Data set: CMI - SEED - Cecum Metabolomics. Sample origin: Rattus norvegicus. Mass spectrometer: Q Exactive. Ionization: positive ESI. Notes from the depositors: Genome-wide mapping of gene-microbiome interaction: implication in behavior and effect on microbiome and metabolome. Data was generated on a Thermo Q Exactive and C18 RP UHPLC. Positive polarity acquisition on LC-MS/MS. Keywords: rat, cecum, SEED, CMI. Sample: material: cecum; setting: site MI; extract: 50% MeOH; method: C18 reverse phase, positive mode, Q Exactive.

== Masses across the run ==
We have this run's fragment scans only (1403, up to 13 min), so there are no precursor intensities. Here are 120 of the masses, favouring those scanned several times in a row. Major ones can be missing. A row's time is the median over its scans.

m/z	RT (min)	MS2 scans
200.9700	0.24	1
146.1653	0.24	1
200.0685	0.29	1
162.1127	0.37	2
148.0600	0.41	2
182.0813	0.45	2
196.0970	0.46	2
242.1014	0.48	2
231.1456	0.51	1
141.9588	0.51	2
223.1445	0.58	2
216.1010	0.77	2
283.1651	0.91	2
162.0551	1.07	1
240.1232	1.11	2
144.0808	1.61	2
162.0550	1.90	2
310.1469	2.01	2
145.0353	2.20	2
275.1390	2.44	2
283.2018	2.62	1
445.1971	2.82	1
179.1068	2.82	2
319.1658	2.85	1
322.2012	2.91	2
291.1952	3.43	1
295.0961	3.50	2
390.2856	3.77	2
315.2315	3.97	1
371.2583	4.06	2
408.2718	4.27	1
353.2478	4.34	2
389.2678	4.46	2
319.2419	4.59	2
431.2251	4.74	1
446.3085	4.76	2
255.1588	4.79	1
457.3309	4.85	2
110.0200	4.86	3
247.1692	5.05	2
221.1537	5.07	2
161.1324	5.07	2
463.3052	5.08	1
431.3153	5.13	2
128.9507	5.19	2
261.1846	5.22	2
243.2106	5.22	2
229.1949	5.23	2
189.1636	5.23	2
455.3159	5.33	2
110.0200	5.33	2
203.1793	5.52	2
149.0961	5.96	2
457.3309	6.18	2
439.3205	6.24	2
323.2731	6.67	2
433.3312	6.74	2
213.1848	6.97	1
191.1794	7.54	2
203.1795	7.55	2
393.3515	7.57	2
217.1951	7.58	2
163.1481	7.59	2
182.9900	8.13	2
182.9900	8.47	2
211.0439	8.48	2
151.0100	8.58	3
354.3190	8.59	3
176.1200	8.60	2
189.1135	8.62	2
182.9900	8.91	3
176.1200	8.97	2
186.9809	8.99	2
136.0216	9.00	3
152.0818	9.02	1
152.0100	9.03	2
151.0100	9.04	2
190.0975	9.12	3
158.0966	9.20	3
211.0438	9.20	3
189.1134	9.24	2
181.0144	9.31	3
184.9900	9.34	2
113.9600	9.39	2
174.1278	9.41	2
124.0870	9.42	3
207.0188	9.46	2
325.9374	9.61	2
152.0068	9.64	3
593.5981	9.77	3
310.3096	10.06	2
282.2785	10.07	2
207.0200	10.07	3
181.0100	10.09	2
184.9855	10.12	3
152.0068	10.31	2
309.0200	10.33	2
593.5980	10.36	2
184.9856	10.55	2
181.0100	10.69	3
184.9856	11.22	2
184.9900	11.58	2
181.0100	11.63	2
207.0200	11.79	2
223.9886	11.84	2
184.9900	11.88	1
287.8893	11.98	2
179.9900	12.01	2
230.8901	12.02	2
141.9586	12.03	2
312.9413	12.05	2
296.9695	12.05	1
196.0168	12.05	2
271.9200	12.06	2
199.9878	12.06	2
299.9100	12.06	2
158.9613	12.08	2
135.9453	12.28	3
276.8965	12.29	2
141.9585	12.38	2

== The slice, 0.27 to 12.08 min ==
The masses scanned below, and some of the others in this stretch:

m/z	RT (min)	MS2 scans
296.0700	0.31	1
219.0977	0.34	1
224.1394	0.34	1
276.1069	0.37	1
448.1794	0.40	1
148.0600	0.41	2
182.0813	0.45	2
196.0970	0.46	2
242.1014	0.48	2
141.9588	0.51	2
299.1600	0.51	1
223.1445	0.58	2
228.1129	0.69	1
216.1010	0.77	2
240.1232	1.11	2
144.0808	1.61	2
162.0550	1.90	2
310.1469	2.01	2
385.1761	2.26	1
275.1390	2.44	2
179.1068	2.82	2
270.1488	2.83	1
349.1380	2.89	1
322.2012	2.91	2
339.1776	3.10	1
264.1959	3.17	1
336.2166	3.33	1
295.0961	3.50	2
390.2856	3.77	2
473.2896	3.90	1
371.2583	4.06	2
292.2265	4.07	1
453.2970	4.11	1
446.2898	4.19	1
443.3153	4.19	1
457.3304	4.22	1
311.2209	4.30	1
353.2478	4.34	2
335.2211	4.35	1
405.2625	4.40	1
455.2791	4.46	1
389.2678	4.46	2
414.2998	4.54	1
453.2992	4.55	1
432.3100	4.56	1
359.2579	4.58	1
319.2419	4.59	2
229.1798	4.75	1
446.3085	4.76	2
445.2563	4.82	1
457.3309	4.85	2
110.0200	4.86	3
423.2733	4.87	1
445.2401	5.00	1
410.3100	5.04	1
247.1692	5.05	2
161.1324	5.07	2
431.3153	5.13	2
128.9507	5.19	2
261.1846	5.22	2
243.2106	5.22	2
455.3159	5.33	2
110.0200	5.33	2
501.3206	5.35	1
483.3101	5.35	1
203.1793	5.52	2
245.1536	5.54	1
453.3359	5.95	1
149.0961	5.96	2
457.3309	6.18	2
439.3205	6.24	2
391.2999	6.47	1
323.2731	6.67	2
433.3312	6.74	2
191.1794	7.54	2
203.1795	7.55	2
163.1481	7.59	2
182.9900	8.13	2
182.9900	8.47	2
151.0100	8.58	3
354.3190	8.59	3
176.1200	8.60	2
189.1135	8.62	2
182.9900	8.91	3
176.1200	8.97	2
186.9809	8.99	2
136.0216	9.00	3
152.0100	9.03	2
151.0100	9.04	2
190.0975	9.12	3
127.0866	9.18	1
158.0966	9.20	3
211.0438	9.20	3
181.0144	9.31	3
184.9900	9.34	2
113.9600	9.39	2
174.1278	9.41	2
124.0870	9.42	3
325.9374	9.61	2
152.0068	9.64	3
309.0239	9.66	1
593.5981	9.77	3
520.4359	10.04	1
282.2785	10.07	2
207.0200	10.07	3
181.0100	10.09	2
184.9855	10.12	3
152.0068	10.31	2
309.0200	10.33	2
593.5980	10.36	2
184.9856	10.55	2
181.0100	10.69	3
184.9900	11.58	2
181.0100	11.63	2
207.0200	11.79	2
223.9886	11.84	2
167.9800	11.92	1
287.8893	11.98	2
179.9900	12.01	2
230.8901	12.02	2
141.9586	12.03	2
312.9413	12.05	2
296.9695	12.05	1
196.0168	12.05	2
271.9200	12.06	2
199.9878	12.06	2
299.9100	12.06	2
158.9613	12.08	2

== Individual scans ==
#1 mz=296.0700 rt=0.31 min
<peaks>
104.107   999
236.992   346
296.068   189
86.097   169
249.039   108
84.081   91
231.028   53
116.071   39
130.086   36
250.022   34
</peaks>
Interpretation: Small ions: 86.097 C5H12N+, 84.081 C5H10N+. Often a marker: 86.097 (leucine or isoleucine immonium); isomers are possible.

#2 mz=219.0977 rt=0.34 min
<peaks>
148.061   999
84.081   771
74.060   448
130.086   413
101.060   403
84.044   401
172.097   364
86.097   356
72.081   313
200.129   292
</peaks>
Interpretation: Likely formula C8H14N2O5 ([M+H]+, ion C8H15N2O5+).
Peaks: 148.061 = C5H10NO4+ loss of C3H5NO | 130.086 = C6H12NO2+ loss of C2H3NO3 | 101.060 = C5H9O2+ loss of C3H6N2O3 | 86.097 = C5H12N+ loss of C3H3NO5 | 84.081 = C5H10N+ loss of C3H5NO5 | 84.044 = C4H6NO+ loss of C4H9NO4 | 74.060 = C3H8NO+ loss of C5H7NO4 | 72.081 = C4H10N+ loss of C4H5NO5
Structure candidates for C8H14N2O5 [M+H]+, most likely first: Alanine glutamate, CC(N)C(=O)NC(CCC(=O)O)C(=O)O, p=0.12 | something else, p=0.88

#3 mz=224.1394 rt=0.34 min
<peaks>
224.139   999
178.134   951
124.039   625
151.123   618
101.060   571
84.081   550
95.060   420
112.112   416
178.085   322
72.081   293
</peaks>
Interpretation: Likely formula C11H17N3O2 ([M+H]+, ion C11H18N3O2+).
Peaks: 224.139 = C11H18N3O2+ precursor | 178.134 = C10H16N3+ loss of CH2O2 | 151.123 = C9H15N2+ loss of C2H3NO2 | 124.039 = C6H6NO2+ loss of C5H12N2 | 112.112 = C7H14N+ loss of C4H4N2O2 | 101.060 = C5H9O2+ loss of C6H9N3 | 95.060 = C5H7N2+ loss of C6H11NO2 | 84.081 = C5H10N+ loss of C6H8N2O2 | 72.081 = C4H10N+ loss of C7H8N2O2
Structure candidates for C11H17N3O2 [M+H]+, most likely first: 2-(cyclopentylamino)-3-(1H-imidazol-5-yl)propanoic acid, O=C(O)C(Cc1cnc[nH]1)NC1CCCC1, p=0.18 | something else, p=0.82

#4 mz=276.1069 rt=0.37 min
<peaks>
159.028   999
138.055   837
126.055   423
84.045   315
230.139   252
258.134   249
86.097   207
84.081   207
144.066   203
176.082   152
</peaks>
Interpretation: [M+H-H2O]+ of C11H19NO8; best candidate, uncertain: N-Acetylmuramic Acid, CC(=O)NC1C(O)OC(CO)C(O)C1OC(C)C(=O)O.
Peaks: 159.028 = C6H7O5+ loss of C5H11NO2 | 144.066 = C6H10NO3+ loss of C5H8O4 | 138.055 = C7H8NO2+ loss of C4H10O5 | 126.055 = C6H8NO2+ loss of C5H10O5 | 86.097 = C5H12N+ loss of C6H6O7 | 84.081 = C5H10N+ loss of C6H8O7 | 84.045 = C4H6NO+ loss of C7H12O6
Structure candidates, most likely first: N-Acetylmuramic Acid, CC(=O)NC1C(O)OC(CO)C(O)C1OC(C)C(=O)O as [M+H-H2O]+, p=0.69 | CC(O)=NC1C2OCC(O2)C(O)C1OC(C)C(=O)O as [M+H]+, p=0.17 | something else, p=0.14

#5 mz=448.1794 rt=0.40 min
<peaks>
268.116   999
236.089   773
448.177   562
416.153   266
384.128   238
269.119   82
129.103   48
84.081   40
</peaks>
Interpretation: Losses from the precursor: CH4O to 416.153, C6H12O6 to 268.116.

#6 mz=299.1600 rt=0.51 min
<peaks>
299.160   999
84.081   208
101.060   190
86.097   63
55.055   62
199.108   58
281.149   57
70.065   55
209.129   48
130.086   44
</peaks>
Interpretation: Ion formula probably C14H23N2O5+.
Peaks: 299.160 = C14H23N2O5+ precursor | 281.149 = C14H21N2O4+ loss of H2O | 209.129 = C11H17N2O2+ loss of C3H6O3 | 199.108 = C9H15N2O3+ loss of C5H8O2 | 130.086 = C6H12NO2+ loss of C8H11NO3 | 101.060 = C5H9O2+ loss of C9H14N2O3 | 86.097 = C5H12N+ | 84.081 = C5H10N+ | 70.065 = C4H8N+ | 55.055 = C4H7+

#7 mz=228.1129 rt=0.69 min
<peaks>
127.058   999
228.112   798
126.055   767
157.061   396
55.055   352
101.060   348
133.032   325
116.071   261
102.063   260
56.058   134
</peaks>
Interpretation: Small ions: 55.055 C4H7+.

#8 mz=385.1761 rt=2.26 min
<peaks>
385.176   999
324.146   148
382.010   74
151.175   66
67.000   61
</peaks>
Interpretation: Ion formula probably C21H25N2O5+.

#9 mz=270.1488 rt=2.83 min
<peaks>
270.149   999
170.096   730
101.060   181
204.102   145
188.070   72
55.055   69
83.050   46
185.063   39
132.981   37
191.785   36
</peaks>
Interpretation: Likely formula C17H20NO2 ([M]+, ion C17H20NO2+).
Peaks: 270.149 = C17H20NO2+ precursor | 204.102 = C12H14NO2+ loss of C5H6 | 188.070 = C11H10NO2+ loss of C6H10 | 170.096 = C12H12N+ loss of C5H8O2 | 101.060 = C5H9O2+ loss of C12H11N | 83.050 = C5H7O+ loss of C12H13NO | 55.055 = C4H7+
Structure candidates for C17H20NO2 [M]+, most likely first: O=C(O)CCCC[n+]1ccc(Cc2ccccc2)cc1 (in silico), p=0.09 | O=C(O)CCCC[n+]1cccc(Cc2ccccc2)c1 (in silico), p=0.08 | something else, p=0.83

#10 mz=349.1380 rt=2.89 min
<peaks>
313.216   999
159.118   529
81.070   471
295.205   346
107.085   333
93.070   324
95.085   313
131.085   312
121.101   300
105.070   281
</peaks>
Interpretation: Small ions: 131.085 C10H11+, 121.101 C9H13+, 107.085 C8H11+, 105.070 C8H9+, 95.085 C7H11+, 93.070 C7H9+, 81.070 C6H9+.

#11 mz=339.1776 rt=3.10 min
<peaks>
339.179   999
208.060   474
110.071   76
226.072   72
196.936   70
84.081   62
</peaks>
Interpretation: Small ions: 110.071 C5H8N3+, 84.081 C5H10N+. Often a marker: 110.071 (histidine immonium); isomers are possible. Formula candidates: C14H23N6O4+ 0.22.

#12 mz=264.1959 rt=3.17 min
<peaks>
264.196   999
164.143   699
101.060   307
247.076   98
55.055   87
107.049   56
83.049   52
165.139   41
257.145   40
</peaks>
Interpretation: Composition C16H26NO2+; not identified further.
Peaks: 264.196 = C16H26NO2+ precursor | 164.143 = C11H18N+ loss of C5H8O2 | 107.049 = C7H7O+ loss of C9H19NO | 101.060 = C5H9O2+ loss of C11H17N | 83.049 = C5H7O+ loss of C11H19NO | 55.055 = C4H7+

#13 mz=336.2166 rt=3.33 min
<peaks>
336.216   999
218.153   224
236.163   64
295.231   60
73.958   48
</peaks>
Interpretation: Likely formula C19H29NO4 ([M+H]+, ion C19H30NO4+).
Peaks: 336.216 = C19H30NO4+ precursor | 218.153 = C14H20NO+ loss of C5H10O3

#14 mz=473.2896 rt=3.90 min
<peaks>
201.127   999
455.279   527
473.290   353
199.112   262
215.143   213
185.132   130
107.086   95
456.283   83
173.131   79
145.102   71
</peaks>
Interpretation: Composition C28H41O6+; not identified further.
Peaks: 473.290 = C28H41O6+ precursor | 455.279 = C28H39O5+ loss of H2O | 215.143 = C15H19O+ | 201.127 = C14H17O+ | 199.112 = C14H15O+ | 185.132 = C14H17+ | 145.102 = C11H13+ | 107.086 = C8H11+

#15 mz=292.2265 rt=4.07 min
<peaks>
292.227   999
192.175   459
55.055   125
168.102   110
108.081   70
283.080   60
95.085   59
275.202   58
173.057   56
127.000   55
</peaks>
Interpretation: Likely formula C18H29NO2 ([M+H]+, ion C18H30NO2+).
Peaks: 292.227 = C18H30NO2+ precursor | 192.175 = C13H22N+ loss of C5H8O2 | 168.102 = C9H14NO2+ loss of C9H16 | 108.081 = C7H10N+ loss of C11H20O2 | 95.085 = C7H11+ loss of C11H19NO2 | 55.055 = C4H7+
Structure candidates, most likely first: Nandrolone, CC12CCC3C4CCC(=O)C=C4CCC3C1CCC2O as [M+NH4]+, p=0.15 | CC(C)(C)OC(=O)N1C2C=C(CC3CCC3)CC1CCC2 as [M+H]+, p=0.03 | something else, p=0.82

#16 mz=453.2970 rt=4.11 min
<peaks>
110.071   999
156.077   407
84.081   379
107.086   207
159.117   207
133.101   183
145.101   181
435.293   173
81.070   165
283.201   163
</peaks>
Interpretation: Small ions: 159.117 C12H15+, 156.077 C6H10N3O2+, 145.101 C11H13+, 133.101 C10H13+, 110.071 C5H8N3+, 107.086 C8H11+, 84.081 C5H10N+, 81.070 C6H9+. Often a marker: 110.071 (histidine immonium), 84.081 (lysine or pipecolate immonium); isomers are possible.

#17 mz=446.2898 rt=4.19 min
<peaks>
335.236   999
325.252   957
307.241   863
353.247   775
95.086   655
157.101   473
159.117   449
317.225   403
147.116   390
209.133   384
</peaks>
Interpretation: Composition C26H40NO5+; not identified further.
Peaks: 353.247 = C24H33O2+ loss of C2H7NO3 | 335.236 = C24H31O+ | 325.252 = C23H33O+ loss of C3H7NO4 | 317.225 = C24H29+ | 307.241 = C23H31+ loss of C3H9NO5 | 209.133 = C16H17+ | 159.117 = C12H15+ | 157.101 = C12H13+ | 147.116 = C11H15+ | 95.086 = C7H11+

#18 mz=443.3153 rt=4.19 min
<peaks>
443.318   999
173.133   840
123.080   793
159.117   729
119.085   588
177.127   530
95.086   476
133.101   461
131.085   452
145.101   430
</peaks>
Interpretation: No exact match. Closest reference: Asiatic Acid, CC1CCC2(C(=O)O)CCC3(C)C(=CCC4C5(C)CC(O)C(O)C(C)(CO)C5CCC43C)C2C1C ([M+H-H2O]+ 471.3469), shifted by -28.0313 (-C2H4). (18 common, 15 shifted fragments) That gives C28H43O4+. The formula is firmer than the structure.
Peaks: 443.318 = C28H43O4+ precursor | 177.127 = C12H17O+ | 173.133 = C13H17+ | 159.117 = C12H15+ | 145.101 = C11H13+ | 133.101 = C10H13+ | 131.085 = C10H11+ | 119.085 = C9H11+ | 95.086 = C7H11+

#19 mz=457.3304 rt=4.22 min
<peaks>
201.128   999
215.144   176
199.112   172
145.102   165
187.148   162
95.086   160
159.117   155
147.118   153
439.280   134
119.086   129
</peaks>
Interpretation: Composition C29H45O4+; not identified further.
Peaks: 215.144 = C15H19O+ | 201.128 = C14H17O+ | 199.112 = C14H15O+ | 187.148 = C14H19+ | 159.117 = C12H15+ | 147.118 = C11H15+ | 145.102 = C11H13+ | 119.086 = C9H11+ | 95.086 = C7H11+
Structure candidates for C29H44O4 [M+H]+, most likely first: CC1(C)CCC2=C(C1)C1=CCC3C4(C)CC(O)C(O)C(C)(CO)C4CCC3(C)C1(C)CC2=O, p=0.13 | C=C(C)C1CC(O)C2(CO)CCC3(C)C(CCC4C5=CC(=O)C(O)C(C)(C)C5CCC43C)C12, p=0.12 | CC(C)=CCCC1=C2C(CC3(C)C2CC(O)C2C4(C)CCC(O)C(C)C4CCC23C)OC1=O, p=0.09 | CC1(C)CC2C3=CCC4C5(C)CCC(O)C(C)(C=O)C5CCC4(C)C3(C)CC(=O)C2CC1O, p=0.05 | something else, p=0.61

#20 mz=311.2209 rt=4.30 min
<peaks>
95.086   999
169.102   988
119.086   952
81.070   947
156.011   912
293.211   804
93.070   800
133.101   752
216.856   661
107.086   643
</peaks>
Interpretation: Ion formula probably C18H31O4+.
Peaks: 293.211 = C18H29O3+ loss of H2O | 169.102 = C13H13+ | 133.101 = C10H13+ loss of C8H18O4 | 119.086 = C9H11+ loss of C9H20O4 | 107.086 = C8H11+ | 95.086 = C7H11+ | 93.070 = C7H9+ | 81.070 = C6H9+

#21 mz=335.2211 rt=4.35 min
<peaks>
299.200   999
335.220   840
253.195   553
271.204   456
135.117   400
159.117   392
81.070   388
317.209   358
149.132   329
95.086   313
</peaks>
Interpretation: Losses from the precursor: 2 H2O to 299.200, CH2O2 + H2O to 271.204. Small ions: 159.117 C12H15+, 149.132 C11H17+, 135.117 C10H15+, 95.086 C7H11+, 81.070 C6H9+.

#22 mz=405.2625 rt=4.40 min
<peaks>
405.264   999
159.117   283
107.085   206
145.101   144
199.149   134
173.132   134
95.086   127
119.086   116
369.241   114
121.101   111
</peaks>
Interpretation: Likely formula C24H36O5 ([M+H]+, ion C24H37O5+).
Peaks: 405.264 = C24H37O5+ precursor | 199.149 = C15H19+ | 173.132 = C13H17+ | 159.117 = C12H15+ | 145.101 = C11H13+ | 121.101 = C9H13+ | 119.086 = C9H11+ | 107.085 = C8H11+ | 95.086 = C7H11+

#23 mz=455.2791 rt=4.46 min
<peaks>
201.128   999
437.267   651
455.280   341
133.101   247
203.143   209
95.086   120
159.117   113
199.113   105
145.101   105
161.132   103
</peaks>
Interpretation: Composition C28H39O5+; not identified further.
Peaks: 455.280 = C28H39O5+ precursor | 437.267 = C28H37O4+ loss of H2O | 203.143 = C14H19O+ | 201.128 = C14H17O+ | 199.113 = C14H15O+ | 161.132 = C12H17+ | 159.117 = C12H15+ | 145.101 = C11H13+ | 133.101 = C10H13+ | 95.086 = C7H11+

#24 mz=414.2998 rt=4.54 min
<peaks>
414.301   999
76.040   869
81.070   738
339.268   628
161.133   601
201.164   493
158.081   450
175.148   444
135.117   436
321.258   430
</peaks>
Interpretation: Composition C26H40NO3+; not identified further.
Peaks: 414.301 = C26H40NO3+ precursor | 339.268 = C24H35O+ loss of C2H5NO2 | 321.258 = C24H33+ loss of C2H7NO3 | 201.164 = C15H21+ | 175.148 = C13H19+ | 161.133 = C12H17+ | 158.081 = C7H12NO3+ | 135.117 = C10H15+ | 81.070 = C6H9+ | 76.040 = C2H6NO2+

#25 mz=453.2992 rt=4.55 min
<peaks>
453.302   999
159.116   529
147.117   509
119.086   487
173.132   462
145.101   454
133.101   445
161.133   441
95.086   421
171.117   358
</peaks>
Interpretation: Composition C29H41O4+; not identified further.
Peaks: 453.302 = C29H41O4+ precursor | 173.132 = C13H17+ | 171.117 = C13H15+ | 161.133 = C12H17+ | 159.116 = C12H15+ | 147.117 = C11H15+ | 145.101 = C11H13+ | 133.101 = C10H13+ | 119.086 = C9H11+ | 95.086 = C7H11+

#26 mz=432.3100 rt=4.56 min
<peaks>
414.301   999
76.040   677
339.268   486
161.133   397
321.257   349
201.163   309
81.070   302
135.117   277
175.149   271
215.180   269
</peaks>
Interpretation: [M+H-H2O]+ of Glycoursodeoxycholic acid (C26H43NO5); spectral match. CC(CCC(=O)NCC(=O)O)C1CCC2C3C(O)CC4CC(O)CCC4(C)C3CCC12C Stereochemistry is not determined.
Peaks: 414.301 = C26H40NO3+ loss of H2O | 339.268 = C24H35O+ loss of C2H7NO3 | 321.257 = C24H33+ | 215.180 = C16H23+ | 201.163 = C15H21+ | 175.149 = C13H19+ | 161.133 = C12H17+ | 135.117 = C10H15+ | 81.070 = C6H9+ | 76.040 = C2H6NO2+

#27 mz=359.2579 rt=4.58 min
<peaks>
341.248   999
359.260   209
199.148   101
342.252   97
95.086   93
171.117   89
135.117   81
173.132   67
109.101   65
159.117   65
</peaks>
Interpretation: Composition C23H35O3+; not identified further.
Peaks: 359.260 = C23H35O3+ precursor | 341.248 = C23H33O2+ loss of H2O | 199.148 = C15H19+ loss of C8H16O3 | 173.132 = C13H17+ loss of C10H18O3 | 171.117 = C13H15+ loss of C10H20O3 | 159.117 = C12H15+ | 135.117 = C10H15+ | 109.101 = C8H13+ | 95.086 = C7H11+

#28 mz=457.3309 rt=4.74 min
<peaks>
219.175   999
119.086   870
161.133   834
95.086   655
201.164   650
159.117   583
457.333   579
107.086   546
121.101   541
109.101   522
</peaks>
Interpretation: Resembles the [M+H-H2O]+ spectrum of Asiatic Acid (CC1CCC2(C(=O)O)CCC3(C)C(=CCC4C5(C)CC(O)C(O)C(C)(CO)C5CCC43C)C2C1C, m/z 471.3469); the precursor differs by -CH2. (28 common, 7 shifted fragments) That gives C29H45O4+. The link is tentative.
Peaks: 457.333 = C29H45O4+ precursor | 219.175 = C15H23O+ | 201.164 = C15H21+ | 161.133 = C12H17+ | 159.117 = C12H15+ | 121.101 = C9H13+ | 119.086 = C9H11+ | 109.101 = C8H13+ | 107.086 = C8H11+ | 95.086 = C7H11+

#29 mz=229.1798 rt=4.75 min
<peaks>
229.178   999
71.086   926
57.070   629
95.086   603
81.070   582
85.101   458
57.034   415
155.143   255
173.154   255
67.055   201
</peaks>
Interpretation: Lipid MG 10:0 (C13H26O4, [M+H-H2O]+); chains and positions are not fixed.
Peaks: 229.178 = C13H25O3+ precursor | 173.154 = C10H21O2+ loss of C3H4O | 155.143 = C10H19O+ loss of C3H6O2 | 95.086 = C7H11+ loss of C6H14O3 | 85.101 = C6H13+ loss of C7H12O3 | 81.070 = C6H9+ loss of C7H16O3 | 71.086 = C5H11+ loss of C8H14O3 | 67.055 = C5H7+ loss of C8H18O3 | 57.070 = C4H9+ loss of C9H16O3 | 57.034 = C3H5O+ loss of C10H20O2

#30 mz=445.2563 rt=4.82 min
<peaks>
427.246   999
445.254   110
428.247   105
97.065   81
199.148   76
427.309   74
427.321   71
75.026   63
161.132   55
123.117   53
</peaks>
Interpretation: Likely formula C24H38O6 ([M+Na]+, ion C24H38NaO6+).
Peaks: 445.254 = C24H38NaO6+ precursor | 427.246 = C24H36NaO5+ loss of H2O | 199.148 = C15H19+ | 161.132 = C12H17+ | 123.117 = C9H15+ | 97.065 = C6H9O+

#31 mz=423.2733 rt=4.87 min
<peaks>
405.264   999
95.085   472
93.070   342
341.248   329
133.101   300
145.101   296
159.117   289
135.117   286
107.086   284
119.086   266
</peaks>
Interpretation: Appears at about the same time as scan 30, and the two masses fit one molecule, C24H38O6, as [M+Na]+ there and [M+H]+ here. The ion is then C24H39O6+.
Peaks: 405.264 = C24H37O5+ loss of H2O | 341.248 = C23H33O2+ | 159.117 = C12H15+ | 145.101 = C11H13+ | 135.117 = C10H15+ | 133.101 = C10H13+ | 119.086 = C9H11+ | 107.086 = C8H11+ | 95.085 = C7H11+ | 93.070 = C7H9+

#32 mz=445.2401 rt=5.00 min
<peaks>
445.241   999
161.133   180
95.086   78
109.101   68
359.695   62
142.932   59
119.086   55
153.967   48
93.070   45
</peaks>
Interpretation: Small ions: 161.133 C12H17+, 119.086 C9H11+, 109.101 C8H13+, 95.086 C7H11+, 93.070 C7H9+. Formula candidates: C20H38NaO9+ 0.28; C26H37O4S+ 0.10.

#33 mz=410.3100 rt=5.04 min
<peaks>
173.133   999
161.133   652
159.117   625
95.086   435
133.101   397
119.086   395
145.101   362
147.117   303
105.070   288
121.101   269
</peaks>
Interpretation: Small ions: 173.133 C13H17+, 161.133 C12H17+, 159.117 C12H15+, 147.117 C11H15+, 145.101 C11H13+, 133.101 C10H13+, 121.101 C9H13+, 119.086 C9H11+, 105.070 C8H9+, 95.086 C7H11+. Formula candidates: C20H44NO7+ 0.44.

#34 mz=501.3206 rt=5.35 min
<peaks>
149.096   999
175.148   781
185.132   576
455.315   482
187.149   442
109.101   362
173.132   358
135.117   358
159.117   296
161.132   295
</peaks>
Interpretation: Composition C30H45O6+; not identified further.
Peaks: 455.315 = C29H43O4+ loss of CH2O2 | 187.149 = C14H19+ | 185.132 = C14H17+ | 175.148 = C13H19+ | 173.132 = C13H17+ | 161.132 = C12H17+ | 159.117 = C12H15+ | 149.096 = C10H13O+ | 135.117 = C10H15+ | 109.101 = C8H13+

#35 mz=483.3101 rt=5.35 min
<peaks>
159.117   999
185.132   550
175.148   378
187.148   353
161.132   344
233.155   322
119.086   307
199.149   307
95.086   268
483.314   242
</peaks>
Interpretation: Composition C30H43O5+; not identified further.
Peaks: 483.314 = C30H43O5+ precursor | 199.149 = C15H19+ | 187.148 = C14H19+ | 185.132 = C14H17+ | 175.148 = C13H19+ | 161.132 = C12H17+ | 159.117 = C12H15+ | 119.086 = C9H11+ | 95.086 = C7H11+

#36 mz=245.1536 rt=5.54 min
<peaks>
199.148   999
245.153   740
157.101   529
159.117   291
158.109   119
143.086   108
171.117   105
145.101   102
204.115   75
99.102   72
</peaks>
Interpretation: Composition C16H21O2+; not identified further.
Peaks: 245.153 = C16H21O2+ precursor | 199.148 = C15H19+ loss of CH2O2 | 171.117 = C13H15+ loss of C3H6O2 | 159.117 = C12H15+ loss of C4H6O2 | 158.109 = C12H14+• | 157.101 = C12H13+ loss of C4H8O2 | 145.101 = C11H13+ loss of C5H8O2 | 143.086 = C11H11+ loss of C5H10O2

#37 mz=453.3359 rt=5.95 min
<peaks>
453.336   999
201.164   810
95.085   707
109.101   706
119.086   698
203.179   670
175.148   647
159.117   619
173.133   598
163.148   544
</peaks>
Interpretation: Composition C30H45O3+; not identified further.
Peaks: 453.336 = C30H45O3+ precursor | 203.179 = C15H23+ | 201.164 = C15H21+ | 175.148 = C13H19+ | 173.133 = C13H17+ | 163.148 = C12H19+ | 159.117 = C12H15+ | 119.086 = C9H11+ | 109.101 = C8H13+ | 95.085 = C7H11+

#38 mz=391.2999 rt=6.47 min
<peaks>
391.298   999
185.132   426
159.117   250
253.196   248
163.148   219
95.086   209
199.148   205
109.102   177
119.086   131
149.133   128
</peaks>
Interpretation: Ion formula probably C28H39O+.
Peaks: 391.298 = C28H39O+ precursor | 253.196 = C19H25+ loss of C9H14O | 199.148 = C15H19+ loss of C13H20O | 185.132 = C14H17+ | 163.148 = C12H19+ | 159.117 = C12H15+ | 149.133 = C11H17+ | 119.086 = C9H11+ | 109.102 = C8H13+ | 95.086 = C7H11+

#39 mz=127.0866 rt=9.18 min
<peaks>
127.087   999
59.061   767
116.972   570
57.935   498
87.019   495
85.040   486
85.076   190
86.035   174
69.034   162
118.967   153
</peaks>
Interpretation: Likely formula C6H10N2O ([M+H]+, ion C6H11N2O+).

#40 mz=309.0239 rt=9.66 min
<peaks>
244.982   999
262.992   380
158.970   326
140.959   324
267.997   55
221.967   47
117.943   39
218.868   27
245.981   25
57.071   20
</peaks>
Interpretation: Likely inorganic or metal-containing ion.

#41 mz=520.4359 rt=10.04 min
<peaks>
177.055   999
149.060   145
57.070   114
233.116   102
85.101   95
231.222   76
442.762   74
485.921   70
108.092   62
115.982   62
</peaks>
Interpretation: Likely formula C32H54O4 ([M+NH4]+, ion C32H58NO4+). This scan alone may not settle the call.
Peaks: 177.055 = C10H9O3+ | 149.060 = C9H9O2+ | 85.101 = C6H13+ | 57.070 = C4H9+

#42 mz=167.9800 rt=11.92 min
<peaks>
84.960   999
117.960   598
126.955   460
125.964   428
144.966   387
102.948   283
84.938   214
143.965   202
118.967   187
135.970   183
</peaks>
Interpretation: Likely inorganic or metal-containing ion.

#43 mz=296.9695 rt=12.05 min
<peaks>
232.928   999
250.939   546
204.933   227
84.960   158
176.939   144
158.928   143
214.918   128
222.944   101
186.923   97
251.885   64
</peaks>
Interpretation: Likely inorganic or metal-containing ion.

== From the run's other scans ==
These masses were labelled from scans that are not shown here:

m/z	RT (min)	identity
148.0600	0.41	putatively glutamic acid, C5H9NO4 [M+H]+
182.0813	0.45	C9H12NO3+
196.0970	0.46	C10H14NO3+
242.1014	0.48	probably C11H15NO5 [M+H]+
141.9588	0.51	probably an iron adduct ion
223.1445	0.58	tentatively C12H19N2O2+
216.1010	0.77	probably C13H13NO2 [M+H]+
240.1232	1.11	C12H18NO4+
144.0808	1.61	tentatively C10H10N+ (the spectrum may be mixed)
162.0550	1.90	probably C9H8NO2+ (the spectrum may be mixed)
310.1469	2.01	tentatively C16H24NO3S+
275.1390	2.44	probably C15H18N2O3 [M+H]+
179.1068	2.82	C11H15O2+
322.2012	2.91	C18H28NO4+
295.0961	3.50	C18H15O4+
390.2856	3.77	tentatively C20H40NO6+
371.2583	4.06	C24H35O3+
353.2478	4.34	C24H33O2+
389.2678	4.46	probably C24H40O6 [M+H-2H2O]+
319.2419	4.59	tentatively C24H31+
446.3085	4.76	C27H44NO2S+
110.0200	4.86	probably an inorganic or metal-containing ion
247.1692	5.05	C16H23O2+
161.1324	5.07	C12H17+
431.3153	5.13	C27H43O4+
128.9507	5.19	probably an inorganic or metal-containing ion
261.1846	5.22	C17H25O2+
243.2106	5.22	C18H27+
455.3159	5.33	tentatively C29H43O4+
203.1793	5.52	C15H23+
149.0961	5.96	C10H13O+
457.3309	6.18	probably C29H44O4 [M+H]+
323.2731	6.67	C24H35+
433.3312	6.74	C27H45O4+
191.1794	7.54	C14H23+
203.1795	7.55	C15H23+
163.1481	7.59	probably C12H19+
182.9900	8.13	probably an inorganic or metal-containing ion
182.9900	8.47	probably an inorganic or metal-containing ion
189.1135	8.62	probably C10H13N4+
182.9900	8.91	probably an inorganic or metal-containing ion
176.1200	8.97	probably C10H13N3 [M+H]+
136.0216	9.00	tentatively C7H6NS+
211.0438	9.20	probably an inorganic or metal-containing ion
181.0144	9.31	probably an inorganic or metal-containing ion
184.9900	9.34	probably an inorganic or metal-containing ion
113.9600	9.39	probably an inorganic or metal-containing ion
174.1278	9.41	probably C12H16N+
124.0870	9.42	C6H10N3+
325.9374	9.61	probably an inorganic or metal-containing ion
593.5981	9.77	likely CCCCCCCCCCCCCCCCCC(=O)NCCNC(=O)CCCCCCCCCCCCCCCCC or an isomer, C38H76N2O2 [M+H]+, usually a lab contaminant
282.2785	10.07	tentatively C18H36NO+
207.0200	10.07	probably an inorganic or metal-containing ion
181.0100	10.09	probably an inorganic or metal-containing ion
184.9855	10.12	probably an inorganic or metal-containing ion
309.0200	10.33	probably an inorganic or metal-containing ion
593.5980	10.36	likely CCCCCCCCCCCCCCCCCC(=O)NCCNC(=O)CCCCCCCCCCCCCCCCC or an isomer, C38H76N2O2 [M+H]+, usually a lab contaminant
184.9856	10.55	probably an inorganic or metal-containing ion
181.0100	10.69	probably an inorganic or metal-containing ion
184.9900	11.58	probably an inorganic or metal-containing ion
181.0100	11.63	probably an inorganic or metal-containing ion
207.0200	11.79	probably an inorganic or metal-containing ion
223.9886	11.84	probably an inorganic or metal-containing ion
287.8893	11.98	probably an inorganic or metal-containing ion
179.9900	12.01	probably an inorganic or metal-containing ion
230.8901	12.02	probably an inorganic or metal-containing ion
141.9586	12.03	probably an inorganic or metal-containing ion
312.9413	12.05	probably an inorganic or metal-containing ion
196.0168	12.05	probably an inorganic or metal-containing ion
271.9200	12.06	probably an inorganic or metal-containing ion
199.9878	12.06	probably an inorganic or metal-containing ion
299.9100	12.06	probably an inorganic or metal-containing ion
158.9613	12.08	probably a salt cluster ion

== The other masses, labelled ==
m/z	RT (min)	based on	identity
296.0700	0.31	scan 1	no label
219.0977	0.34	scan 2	probably C8H14N2O5 [M+H]+
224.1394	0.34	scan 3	probably C11H17N3O2 [M+H]+
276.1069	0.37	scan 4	tentatively N-Acetylmuramic Acid, C11H19NO8 [M+H-H2O]+
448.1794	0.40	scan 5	no label
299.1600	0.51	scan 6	tentatively C14H23N2O5+
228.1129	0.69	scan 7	no label
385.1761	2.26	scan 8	tentatively C21H25N2O5+
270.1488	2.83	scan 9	probably C17H20NO2 [M]+
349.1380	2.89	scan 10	no label
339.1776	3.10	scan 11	no label
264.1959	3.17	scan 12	C16H26NO2+
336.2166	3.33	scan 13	probably C19H29NO4 [M+H]+
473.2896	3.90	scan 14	C28H41O6+
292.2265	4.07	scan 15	probably C18H29NO2 [M+H]+
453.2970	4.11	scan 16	no label
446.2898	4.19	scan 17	C26H40NO5+
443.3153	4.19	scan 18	C28H43O4+
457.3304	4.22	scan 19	C29H45O4+
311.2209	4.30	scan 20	tentatively C18H31O4+
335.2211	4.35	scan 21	no label
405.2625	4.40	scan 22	probably C24H36O5 [M+H]+
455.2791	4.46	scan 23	C28H39O5+
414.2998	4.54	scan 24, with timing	probably [M+H-2H2O]+ of the molecule that gives 432.3100 (putatively Glycoursodeoxycholic acid)
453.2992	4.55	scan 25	C29H41O4+
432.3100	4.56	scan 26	putatively Glycoursodeoxycholic acid, C26H43NO5 [M+H-H2O]+
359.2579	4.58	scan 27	C23H35O3+
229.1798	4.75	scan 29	MG 10:0, C13H26O4 [M+H-H2O]+
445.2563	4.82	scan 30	probably C24H38O6 [M+Na]+
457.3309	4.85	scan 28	C29H45O4+
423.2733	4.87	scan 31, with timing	probably [M+H]+ of the molecule that gives 445.2563 (C24H38O6)
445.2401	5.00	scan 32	no label
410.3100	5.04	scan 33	no label
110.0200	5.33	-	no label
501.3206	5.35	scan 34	C30H45O6+
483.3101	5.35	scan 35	C30H43O5+
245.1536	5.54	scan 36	C16H21O2+
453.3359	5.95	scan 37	C30H45O3+
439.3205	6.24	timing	probably [M+H-H2O]+ of the molecule that gives 457.3309 (C29H44O4)
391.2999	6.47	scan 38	tentatively C28H39O+
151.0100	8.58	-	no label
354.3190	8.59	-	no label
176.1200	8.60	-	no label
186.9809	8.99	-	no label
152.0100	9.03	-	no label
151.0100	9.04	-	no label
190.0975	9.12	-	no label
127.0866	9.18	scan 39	probably C6H10N2O [M+H]+
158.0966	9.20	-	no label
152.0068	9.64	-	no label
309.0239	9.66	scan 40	probably an inorganic or metal-containing ion
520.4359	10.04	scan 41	probably C32H54O4 [M+NH4]+
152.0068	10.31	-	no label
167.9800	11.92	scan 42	probably an inorganic or metal-containing ion
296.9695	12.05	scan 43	probably an inorganic or metal-containing ion

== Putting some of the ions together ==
- At 4.56 min, 2 masses probably come from one molecule, putatively Glycoursodeoxycholic acid (C26H43NO5): 432.3100 [M+H-H2O]+ and 414.2998 [M+H-2H2O]+.
- At 4.82 min, 2 masses probably come from one molecule, C24H38O6: 445.2563 [M+Na]+ and 423.2733 [M+H]+.
- At 6.18 min, 2 masses probably come from one molecule, C29H44O4: 457.3309 [M+H]+ and 439.3205 [M+H-H2O]+.